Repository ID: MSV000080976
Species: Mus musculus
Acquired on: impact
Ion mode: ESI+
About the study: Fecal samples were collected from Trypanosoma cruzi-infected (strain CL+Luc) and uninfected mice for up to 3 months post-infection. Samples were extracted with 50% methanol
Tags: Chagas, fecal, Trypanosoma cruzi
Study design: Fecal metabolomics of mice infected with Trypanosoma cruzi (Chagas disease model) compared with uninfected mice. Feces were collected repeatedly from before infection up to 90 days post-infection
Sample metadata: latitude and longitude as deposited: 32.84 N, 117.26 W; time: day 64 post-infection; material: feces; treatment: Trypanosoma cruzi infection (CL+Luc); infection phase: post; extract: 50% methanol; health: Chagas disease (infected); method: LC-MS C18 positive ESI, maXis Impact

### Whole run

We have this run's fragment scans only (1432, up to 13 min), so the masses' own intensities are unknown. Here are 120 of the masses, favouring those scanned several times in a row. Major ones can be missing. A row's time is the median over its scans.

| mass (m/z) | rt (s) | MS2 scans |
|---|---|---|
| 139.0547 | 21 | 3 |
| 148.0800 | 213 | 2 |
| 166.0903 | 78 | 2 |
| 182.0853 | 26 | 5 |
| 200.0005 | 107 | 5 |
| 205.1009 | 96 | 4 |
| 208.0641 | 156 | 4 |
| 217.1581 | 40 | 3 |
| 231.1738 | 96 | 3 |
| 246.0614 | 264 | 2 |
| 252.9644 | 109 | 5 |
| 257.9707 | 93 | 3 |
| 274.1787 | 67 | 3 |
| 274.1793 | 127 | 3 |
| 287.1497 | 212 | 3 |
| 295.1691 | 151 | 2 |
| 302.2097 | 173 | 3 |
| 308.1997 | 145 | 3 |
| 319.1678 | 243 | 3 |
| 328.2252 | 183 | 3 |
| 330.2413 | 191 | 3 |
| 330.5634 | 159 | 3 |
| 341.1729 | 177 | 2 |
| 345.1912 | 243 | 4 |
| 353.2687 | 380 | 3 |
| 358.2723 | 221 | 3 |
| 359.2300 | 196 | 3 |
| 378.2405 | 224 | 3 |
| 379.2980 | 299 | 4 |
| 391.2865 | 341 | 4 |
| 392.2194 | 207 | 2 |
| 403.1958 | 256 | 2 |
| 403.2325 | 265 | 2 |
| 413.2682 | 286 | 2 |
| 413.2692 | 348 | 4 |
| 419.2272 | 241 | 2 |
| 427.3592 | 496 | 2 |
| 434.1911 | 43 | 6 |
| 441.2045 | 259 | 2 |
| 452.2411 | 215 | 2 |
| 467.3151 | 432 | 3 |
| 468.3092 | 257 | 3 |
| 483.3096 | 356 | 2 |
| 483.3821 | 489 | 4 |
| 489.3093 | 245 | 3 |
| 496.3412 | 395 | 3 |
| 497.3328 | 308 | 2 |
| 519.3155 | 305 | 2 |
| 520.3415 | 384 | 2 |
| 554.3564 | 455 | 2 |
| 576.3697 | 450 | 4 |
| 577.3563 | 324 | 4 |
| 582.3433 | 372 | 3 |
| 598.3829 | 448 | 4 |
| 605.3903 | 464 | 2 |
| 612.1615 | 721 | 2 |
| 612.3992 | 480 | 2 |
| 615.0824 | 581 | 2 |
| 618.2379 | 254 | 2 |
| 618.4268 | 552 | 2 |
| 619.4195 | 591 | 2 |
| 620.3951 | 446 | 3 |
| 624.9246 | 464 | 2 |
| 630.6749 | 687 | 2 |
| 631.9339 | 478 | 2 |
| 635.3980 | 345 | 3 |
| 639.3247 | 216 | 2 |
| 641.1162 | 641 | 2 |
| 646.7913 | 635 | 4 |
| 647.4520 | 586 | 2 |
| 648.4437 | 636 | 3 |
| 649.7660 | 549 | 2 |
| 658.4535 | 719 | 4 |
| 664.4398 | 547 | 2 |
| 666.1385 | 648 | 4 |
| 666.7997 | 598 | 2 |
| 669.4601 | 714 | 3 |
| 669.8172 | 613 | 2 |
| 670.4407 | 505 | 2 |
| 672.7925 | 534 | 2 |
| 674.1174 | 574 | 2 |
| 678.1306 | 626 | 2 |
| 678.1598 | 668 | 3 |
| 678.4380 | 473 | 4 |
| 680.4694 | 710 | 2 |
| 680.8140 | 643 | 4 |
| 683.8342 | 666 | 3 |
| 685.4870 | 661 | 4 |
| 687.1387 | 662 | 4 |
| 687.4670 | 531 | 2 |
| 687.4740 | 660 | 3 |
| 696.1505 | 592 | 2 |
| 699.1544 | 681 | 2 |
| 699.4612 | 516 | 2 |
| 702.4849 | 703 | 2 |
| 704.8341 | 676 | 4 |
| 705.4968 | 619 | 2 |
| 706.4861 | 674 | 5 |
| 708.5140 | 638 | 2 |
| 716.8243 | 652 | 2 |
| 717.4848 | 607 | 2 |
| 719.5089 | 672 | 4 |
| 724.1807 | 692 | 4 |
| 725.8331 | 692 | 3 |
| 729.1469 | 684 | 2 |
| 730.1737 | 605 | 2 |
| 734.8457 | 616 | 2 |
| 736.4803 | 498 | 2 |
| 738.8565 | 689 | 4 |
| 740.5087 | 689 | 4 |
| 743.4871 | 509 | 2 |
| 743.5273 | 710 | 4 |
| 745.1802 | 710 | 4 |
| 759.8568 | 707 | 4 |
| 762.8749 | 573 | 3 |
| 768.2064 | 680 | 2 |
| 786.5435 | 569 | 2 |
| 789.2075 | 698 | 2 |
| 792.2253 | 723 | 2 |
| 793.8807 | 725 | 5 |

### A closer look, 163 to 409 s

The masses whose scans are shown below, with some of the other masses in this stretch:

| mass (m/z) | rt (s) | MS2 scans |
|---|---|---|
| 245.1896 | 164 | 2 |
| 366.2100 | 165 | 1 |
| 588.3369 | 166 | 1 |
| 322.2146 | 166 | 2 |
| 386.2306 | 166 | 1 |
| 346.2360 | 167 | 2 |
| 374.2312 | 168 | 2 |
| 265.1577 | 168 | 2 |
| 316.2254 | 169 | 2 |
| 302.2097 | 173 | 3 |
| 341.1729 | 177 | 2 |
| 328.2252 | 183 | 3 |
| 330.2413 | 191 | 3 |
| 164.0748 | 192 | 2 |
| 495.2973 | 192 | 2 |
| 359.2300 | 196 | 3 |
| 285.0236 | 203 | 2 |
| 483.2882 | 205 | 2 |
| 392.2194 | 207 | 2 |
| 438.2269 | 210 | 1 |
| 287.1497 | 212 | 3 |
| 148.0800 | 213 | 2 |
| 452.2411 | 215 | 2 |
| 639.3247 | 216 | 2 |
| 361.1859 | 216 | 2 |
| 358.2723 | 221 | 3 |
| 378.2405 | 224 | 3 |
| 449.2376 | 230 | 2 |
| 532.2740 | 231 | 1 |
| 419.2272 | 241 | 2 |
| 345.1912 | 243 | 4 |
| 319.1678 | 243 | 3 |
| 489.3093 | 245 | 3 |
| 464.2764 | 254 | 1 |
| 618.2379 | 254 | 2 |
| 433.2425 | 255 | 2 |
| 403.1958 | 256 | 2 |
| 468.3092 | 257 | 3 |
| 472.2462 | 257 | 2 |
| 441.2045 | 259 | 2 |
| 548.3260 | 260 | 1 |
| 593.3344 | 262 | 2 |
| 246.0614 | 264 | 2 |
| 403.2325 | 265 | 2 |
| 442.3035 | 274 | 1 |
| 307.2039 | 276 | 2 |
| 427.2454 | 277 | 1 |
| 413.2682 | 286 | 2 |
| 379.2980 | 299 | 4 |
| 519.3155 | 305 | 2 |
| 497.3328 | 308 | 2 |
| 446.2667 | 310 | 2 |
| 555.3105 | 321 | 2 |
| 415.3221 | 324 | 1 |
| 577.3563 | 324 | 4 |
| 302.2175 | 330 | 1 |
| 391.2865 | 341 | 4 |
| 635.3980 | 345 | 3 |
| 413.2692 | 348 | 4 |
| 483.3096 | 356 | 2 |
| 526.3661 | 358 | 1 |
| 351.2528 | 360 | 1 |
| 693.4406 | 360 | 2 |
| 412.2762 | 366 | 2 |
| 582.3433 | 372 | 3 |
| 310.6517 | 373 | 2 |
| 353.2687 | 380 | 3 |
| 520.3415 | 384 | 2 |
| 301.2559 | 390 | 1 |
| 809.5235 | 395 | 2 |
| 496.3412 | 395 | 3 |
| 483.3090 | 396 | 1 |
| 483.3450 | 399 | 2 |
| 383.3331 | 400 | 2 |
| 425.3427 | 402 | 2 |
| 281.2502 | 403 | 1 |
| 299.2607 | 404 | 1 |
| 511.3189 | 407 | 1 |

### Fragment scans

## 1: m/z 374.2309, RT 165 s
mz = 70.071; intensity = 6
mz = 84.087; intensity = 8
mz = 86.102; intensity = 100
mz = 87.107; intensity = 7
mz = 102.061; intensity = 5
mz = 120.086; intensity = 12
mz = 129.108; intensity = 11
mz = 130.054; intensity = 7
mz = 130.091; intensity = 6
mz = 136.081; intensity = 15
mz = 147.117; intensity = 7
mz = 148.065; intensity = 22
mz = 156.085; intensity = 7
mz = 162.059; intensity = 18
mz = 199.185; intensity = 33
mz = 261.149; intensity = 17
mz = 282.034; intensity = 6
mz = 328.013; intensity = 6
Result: Tentative composition C17H32N3O6+. Some main peaks are unassigned, so the spectrum may be mixed.

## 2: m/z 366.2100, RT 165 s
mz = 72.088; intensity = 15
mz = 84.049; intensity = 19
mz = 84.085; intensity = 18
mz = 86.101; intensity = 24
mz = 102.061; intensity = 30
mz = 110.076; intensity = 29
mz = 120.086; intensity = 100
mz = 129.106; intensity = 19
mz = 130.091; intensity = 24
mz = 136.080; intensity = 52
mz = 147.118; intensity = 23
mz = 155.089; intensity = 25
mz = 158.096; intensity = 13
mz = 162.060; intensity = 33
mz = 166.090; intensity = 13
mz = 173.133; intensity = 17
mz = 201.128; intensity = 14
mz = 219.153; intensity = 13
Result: Formula candidates: C20H32NO3S+, score 0.11.

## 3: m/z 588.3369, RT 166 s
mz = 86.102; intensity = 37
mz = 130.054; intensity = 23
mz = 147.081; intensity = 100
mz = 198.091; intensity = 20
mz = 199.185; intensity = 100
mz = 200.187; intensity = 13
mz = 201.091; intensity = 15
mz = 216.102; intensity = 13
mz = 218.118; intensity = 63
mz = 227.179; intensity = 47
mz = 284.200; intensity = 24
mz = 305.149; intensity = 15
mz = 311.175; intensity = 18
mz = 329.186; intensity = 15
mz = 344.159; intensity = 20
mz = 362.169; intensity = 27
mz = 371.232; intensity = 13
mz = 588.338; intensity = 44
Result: C25H46N7O9+; most likely C25H45N7O9 as [M+H]+. No structure assigned. Estimated probability 0.85. Likely class: Polypeptides. This scan alone may not settle the call.
Peaks: 147.081 = C10H11O+ | 198.091 = C13H12NO+ | 227.179 = C12H23N2O2+ | 329.186 = C14H25N4O5+ | 344.159 = C13H22N5O6+ | 362.169 = C13H24N5O7+ | 588.338 = precursor

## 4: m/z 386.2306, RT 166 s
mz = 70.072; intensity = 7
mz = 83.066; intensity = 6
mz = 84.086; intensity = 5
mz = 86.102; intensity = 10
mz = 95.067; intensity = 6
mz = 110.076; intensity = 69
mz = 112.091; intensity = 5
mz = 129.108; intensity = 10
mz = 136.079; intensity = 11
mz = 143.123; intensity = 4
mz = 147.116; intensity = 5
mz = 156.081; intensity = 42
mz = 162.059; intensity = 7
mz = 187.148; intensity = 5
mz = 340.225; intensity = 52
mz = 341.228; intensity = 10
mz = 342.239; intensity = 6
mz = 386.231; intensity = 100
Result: Tentative composition C18H32N3O6+. This scan alone may not settle the call.

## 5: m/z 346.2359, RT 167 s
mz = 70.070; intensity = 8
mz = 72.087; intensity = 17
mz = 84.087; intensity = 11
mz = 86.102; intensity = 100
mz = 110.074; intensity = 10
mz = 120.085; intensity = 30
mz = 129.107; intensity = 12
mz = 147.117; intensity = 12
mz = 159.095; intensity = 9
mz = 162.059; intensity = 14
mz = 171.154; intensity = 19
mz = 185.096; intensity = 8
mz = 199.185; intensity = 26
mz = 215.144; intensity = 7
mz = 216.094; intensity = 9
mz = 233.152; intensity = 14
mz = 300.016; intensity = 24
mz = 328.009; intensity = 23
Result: Tentative composition C16H32N3O5+. This scan alone may not settle the call. Some main peaks are unassigned, so the spectrum may be mixed.

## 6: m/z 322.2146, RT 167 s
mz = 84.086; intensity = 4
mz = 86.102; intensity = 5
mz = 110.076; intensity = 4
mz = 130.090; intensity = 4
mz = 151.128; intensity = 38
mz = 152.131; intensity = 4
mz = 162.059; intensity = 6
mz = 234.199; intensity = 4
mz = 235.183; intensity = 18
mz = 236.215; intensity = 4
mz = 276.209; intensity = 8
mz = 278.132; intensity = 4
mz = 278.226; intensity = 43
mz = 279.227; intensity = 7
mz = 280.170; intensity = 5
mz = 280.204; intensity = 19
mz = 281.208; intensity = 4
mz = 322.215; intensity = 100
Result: Neutral losses: C2H2O to 280.204, CO2 to 278.226, CH2O2 to 276.209.

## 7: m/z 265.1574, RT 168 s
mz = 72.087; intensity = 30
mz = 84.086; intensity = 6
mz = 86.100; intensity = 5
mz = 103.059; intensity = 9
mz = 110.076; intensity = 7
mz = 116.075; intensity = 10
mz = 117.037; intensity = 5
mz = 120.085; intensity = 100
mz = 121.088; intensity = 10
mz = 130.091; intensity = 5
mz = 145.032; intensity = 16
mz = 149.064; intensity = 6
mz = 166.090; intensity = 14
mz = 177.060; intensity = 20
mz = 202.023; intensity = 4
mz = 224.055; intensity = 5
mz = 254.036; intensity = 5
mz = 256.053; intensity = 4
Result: C14H21N2O3+; most likely C14H20N2O3 as [M+H]+. No structure assigned. Some main peaks are unassigned, so the spectrum may be mixed.

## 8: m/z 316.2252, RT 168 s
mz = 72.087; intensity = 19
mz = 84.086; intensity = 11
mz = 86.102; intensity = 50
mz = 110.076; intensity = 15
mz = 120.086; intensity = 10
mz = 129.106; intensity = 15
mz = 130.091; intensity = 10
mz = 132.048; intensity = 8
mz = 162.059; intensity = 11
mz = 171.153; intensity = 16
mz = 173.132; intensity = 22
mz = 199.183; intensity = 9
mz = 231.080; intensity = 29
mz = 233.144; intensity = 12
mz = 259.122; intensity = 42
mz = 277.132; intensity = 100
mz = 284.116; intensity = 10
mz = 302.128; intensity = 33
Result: Tentative composition C15H30N3O4+. This scan alone may not settle the call. Some main peaks are unassigned, so the spectrum may be mixed.

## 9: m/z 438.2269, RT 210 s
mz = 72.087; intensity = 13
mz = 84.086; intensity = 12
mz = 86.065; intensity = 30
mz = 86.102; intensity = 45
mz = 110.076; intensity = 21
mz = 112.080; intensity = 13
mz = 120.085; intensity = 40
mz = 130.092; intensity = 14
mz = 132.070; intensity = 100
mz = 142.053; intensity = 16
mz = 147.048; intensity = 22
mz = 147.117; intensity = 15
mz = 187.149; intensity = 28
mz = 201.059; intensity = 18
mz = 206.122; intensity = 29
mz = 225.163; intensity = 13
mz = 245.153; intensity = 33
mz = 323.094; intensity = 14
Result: Unknown.

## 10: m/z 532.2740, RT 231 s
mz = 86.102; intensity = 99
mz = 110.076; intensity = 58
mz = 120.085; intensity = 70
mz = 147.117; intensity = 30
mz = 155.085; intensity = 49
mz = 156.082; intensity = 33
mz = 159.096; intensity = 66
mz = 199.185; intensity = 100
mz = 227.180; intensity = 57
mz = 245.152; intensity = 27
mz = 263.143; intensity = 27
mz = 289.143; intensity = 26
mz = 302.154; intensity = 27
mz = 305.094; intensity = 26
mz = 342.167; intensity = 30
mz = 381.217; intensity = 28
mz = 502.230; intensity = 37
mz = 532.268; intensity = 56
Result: Unknown.

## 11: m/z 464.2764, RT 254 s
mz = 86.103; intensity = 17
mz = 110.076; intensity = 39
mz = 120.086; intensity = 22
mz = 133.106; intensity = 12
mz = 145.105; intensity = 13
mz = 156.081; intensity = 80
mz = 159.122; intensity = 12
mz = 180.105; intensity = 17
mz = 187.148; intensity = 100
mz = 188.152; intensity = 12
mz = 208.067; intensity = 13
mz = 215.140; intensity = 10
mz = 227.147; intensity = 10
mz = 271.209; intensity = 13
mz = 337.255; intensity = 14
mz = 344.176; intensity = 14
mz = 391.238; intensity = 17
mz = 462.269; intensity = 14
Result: Tentative composition C24H38N3O6+. Estimated probability 0.54.
Peaks: 156.081 = C11H10N+ | 187.148 = C14H19+ | 215.140 = C10H19N2O3+ | 271.209 = C19H27O+

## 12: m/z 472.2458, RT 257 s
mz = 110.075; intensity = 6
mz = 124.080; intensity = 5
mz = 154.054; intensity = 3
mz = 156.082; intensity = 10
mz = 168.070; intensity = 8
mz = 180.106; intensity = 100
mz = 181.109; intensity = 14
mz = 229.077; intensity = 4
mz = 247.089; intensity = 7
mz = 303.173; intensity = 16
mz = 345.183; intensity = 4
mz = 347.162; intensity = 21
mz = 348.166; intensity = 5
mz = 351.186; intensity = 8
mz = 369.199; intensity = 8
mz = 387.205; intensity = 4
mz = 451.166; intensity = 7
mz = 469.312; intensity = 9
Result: Formula candidates: C23H39NO7P+, score 0.11.

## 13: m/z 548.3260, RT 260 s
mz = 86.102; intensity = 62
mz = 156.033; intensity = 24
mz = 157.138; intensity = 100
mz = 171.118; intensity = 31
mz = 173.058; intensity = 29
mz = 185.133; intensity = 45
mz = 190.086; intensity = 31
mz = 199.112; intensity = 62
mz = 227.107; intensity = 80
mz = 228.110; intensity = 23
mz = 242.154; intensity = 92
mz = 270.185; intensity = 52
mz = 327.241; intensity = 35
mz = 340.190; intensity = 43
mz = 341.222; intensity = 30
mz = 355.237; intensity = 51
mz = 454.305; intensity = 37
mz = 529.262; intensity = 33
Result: Unknown.

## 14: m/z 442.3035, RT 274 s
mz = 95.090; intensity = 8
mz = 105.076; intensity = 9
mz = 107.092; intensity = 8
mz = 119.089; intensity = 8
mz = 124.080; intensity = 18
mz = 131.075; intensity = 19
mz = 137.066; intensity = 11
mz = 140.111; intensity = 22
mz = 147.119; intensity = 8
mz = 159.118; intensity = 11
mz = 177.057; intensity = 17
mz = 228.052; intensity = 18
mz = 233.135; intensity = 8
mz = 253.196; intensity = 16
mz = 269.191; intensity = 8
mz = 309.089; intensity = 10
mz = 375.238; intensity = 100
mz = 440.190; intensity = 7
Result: No annotation.

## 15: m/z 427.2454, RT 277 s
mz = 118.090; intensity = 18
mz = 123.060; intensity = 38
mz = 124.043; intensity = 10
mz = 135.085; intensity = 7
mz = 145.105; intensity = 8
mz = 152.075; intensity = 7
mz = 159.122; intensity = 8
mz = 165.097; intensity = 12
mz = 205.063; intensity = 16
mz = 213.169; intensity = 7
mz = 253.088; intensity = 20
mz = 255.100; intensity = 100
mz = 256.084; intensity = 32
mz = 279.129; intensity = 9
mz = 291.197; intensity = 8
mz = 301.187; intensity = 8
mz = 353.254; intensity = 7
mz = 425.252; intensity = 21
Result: Not annotated.

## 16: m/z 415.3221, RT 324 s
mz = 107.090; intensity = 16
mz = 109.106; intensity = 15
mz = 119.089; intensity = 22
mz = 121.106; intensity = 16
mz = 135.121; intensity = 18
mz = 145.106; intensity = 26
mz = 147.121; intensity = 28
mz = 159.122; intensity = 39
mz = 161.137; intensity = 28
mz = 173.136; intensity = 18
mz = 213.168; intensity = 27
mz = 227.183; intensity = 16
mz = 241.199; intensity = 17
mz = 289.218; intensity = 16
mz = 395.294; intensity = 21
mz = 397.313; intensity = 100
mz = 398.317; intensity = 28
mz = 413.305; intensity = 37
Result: The ion is C27H43O3+. This scan alone may not settle the call. Some main peaks are unassigned, so the spectrum may be mixed.

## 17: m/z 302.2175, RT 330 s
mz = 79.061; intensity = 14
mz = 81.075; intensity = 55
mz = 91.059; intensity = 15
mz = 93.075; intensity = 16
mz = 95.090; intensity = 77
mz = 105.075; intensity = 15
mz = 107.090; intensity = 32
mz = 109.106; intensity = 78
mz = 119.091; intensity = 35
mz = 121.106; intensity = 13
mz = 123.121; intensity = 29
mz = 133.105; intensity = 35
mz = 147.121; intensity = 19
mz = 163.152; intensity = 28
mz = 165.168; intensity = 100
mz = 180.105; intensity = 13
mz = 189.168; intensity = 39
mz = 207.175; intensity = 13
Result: Tentative composition C13H28N5O3+. This spectrum alone may not be enough to confirm it. Some main peaks are unassigned, so the spectrum may be mixed.

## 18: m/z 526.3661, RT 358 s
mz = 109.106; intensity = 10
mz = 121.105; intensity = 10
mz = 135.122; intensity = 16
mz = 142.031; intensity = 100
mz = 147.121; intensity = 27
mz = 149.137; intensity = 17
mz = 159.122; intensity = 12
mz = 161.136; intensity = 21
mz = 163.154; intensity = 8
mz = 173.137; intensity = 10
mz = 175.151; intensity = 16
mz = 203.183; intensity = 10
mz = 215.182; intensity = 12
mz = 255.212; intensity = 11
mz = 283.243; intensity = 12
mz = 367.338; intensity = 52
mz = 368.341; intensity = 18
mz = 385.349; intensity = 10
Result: Tentative composition C29H53NO5P+. This scan alone may not settle the call. Estimated probability 0.74.
Peaks: 215.182 = C16H23+ | 255.212 = C19H27+ | 283.243 = C21H31+ | 367.338 = C27H43+ | 385.349 = C27H45O+

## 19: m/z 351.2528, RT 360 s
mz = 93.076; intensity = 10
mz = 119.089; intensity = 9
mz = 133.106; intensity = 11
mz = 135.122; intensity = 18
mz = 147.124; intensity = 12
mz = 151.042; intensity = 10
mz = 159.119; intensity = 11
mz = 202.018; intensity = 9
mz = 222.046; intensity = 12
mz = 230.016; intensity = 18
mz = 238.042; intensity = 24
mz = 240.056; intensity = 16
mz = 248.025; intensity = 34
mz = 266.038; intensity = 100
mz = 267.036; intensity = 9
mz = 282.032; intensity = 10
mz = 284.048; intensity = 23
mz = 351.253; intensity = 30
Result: No confident match or formula.

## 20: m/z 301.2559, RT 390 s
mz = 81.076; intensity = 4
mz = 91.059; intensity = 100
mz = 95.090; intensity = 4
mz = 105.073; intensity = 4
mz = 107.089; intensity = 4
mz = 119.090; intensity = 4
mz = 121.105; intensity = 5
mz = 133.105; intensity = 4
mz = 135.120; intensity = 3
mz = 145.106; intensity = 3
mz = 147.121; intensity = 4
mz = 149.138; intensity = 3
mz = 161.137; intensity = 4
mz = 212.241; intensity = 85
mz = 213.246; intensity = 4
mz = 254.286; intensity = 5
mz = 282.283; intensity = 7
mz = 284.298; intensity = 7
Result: Tentative composition C21H33O+. This spectrum alone may not be enough to confirm it. Some main peaks are unassigned, so the spectrum may be mixed.

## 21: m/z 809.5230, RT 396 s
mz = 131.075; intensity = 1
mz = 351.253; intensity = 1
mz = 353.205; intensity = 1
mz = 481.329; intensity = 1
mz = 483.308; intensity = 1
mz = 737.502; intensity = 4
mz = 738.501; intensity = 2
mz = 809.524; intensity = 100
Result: Tentative composition C39H78NaO15+. Another ion of the same compound would help confirm this.

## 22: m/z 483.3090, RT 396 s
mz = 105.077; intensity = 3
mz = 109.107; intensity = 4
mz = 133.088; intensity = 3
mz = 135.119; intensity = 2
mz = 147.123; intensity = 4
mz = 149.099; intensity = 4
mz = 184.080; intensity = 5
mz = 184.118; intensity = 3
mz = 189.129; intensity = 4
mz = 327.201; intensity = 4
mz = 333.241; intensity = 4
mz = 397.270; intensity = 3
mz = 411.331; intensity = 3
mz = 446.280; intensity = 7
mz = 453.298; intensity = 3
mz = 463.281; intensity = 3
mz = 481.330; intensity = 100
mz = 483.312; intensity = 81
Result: Tentative composition C28H44NaO5+. Another ion of the same compound would help confirm this.

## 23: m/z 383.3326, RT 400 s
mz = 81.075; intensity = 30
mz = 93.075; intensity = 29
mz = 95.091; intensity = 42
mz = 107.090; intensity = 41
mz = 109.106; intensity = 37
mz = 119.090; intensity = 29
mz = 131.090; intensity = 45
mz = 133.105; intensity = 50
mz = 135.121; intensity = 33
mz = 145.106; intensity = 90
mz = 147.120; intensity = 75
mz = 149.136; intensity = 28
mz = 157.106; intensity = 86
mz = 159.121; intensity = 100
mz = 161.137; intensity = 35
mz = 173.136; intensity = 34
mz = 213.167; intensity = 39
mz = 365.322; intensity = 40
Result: The ion is C27H43O+. Some main peaks are unassigned, so the spectrum may be mixed.

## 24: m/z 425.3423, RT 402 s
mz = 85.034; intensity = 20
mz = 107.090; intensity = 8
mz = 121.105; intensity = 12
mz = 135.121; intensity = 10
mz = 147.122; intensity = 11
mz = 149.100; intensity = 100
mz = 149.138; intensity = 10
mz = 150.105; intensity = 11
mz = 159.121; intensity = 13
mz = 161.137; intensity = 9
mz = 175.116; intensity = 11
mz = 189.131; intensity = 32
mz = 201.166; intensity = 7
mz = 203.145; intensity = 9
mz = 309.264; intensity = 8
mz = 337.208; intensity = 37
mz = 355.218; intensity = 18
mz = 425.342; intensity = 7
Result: Tentative composition C29H45O2+. Some main peaks are unassigned, so the spectrum may be mixed.

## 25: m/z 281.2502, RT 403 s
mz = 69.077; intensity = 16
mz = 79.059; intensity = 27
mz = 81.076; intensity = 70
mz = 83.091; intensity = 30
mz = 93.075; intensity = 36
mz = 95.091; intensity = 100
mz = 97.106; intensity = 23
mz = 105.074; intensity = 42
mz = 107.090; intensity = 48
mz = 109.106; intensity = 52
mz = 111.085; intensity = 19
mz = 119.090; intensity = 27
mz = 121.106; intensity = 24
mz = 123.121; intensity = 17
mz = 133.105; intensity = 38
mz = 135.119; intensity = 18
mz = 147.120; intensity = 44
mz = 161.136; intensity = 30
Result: Tentative composition C18H33O2+. This scan alone may not settle the call. Some main peaks are unassigned, so the spectrum may be mixed.

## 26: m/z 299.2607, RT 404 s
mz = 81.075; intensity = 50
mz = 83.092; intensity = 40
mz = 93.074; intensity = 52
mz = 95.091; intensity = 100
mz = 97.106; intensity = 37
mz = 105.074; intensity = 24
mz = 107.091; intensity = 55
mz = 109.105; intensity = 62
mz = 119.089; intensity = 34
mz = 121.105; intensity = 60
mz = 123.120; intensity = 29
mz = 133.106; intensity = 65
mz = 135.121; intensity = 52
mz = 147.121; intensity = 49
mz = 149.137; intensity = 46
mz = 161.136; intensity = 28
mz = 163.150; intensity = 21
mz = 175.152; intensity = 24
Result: The ion is C18H35O3+. This scan alone may not settle the call. Some main peaks are unassigned, so the spectrum may be mixed.

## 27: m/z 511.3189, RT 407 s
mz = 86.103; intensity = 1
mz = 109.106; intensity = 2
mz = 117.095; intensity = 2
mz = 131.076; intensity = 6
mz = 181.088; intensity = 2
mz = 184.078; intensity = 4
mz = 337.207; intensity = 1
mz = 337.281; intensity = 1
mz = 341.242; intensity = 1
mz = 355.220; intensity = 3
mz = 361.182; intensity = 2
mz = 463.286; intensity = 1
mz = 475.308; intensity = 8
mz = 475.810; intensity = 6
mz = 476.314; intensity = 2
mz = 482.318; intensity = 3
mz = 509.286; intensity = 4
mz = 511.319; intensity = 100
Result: Tentative composition C26H49NaO6P+. Another ion of the same compound would help confirm this.

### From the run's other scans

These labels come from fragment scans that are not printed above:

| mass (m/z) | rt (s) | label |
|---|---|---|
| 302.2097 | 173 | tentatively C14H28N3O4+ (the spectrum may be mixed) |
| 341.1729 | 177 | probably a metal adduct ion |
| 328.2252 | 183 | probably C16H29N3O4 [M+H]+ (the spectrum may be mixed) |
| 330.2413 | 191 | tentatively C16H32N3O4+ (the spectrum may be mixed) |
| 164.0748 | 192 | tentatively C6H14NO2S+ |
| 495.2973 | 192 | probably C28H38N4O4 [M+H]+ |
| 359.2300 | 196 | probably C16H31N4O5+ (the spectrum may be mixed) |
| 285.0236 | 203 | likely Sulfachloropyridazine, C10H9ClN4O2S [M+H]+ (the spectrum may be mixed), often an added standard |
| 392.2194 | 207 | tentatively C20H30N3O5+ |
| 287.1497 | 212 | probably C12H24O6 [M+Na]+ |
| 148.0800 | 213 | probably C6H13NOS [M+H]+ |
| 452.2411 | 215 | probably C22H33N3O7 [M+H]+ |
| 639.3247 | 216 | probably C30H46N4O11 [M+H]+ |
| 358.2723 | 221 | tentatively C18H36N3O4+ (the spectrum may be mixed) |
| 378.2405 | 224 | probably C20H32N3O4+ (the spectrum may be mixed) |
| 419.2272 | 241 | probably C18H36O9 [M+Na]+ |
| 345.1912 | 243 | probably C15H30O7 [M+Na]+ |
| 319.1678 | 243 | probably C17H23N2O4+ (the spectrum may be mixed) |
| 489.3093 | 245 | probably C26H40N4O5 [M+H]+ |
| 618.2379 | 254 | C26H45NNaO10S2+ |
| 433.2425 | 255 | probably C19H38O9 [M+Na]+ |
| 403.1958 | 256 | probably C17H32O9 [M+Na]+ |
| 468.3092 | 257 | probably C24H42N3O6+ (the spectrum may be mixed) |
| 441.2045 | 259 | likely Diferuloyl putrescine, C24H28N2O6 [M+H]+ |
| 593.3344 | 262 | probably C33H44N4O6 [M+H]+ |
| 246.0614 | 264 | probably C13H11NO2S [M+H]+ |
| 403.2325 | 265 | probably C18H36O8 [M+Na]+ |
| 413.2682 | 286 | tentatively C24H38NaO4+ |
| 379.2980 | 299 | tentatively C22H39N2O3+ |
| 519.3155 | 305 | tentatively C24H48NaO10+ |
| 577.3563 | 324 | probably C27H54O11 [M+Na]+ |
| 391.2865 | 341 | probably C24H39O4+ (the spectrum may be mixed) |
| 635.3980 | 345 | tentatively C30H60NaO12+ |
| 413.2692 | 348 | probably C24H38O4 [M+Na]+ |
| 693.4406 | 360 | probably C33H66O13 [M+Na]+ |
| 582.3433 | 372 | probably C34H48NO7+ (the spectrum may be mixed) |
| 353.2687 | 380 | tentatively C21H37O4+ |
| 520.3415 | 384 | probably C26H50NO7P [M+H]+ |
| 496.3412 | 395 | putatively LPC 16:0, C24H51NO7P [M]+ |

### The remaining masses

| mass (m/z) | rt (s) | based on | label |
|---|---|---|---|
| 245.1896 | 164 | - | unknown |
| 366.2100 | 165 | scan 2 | unknown |
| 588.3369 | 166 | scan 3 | probably C25H45N7O9 [M+H]+ |
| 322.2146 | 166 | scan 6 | unknown |
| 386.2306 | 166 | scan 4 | tentatively C18H32N3O6+ |
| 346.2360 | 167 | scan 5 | tentatively C16H32N3O5+ (the spectrum may be mixed) |
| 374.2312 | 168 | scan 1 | tentatively C17H32N3O6+ (the spectrum may be mixed) |
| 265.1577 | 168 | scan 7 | probably C14H20N2O3 [M+H]+ (the spectrum may be mixed) |
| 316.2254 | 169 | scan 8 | tentatively C15H30N3O4+ (the spectrum may be mixed) |
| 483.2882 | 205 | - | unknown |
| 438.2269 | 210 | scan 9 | unknown |
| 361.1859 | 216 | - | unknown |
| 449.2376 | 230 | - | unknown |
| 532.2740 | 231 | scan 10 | unknown |
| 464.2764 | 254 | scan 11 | tentatively C24H38N3O6+ |
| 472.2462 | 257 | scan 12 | unknown |
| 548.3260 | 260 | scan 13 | unknown |
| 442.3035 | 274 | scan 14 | unknown |
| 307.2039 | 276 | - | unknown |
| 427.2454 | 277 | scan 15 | unknown |
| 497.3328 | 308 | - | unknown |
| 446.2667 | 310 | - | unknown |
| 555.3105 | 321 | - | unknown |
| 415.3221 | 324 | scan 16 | probably C27H43O3+ (the spectrum may be mixed) |
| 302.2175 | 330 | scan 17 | tentatively C13H28N5O3+ (the spectrum may be mixed) |
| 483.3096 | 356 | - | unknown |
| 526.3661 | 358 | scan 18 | tentatively C29H53NO5P+ |
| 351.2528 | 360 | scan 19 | unknown |
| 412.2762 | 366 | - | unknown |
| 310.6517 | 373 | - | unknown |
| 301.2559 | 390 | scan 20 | tentatively C21H33O+ (the spectrum may be mixed) |
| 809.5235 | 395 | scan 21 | tentatively C39H78NaO15+ |
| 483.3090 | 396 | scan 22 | tentatively C28H44NaO5+ |
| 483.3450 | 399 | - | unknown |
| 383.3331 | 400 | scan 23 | probably C27H43O+ (the spectrum may be mixed) |
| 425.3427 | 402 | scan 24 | tentatively C29H45O2+ (the spectrum may be mixed) |
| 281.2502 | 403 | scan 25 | tentatively C18H33O2+ (the spectrum may be mixed) |
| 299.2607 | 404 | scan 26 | probably C18H35O3+ (the spectrum may be mixed) |
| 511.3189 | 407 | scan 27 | tentatively C26H49NaO6P+ |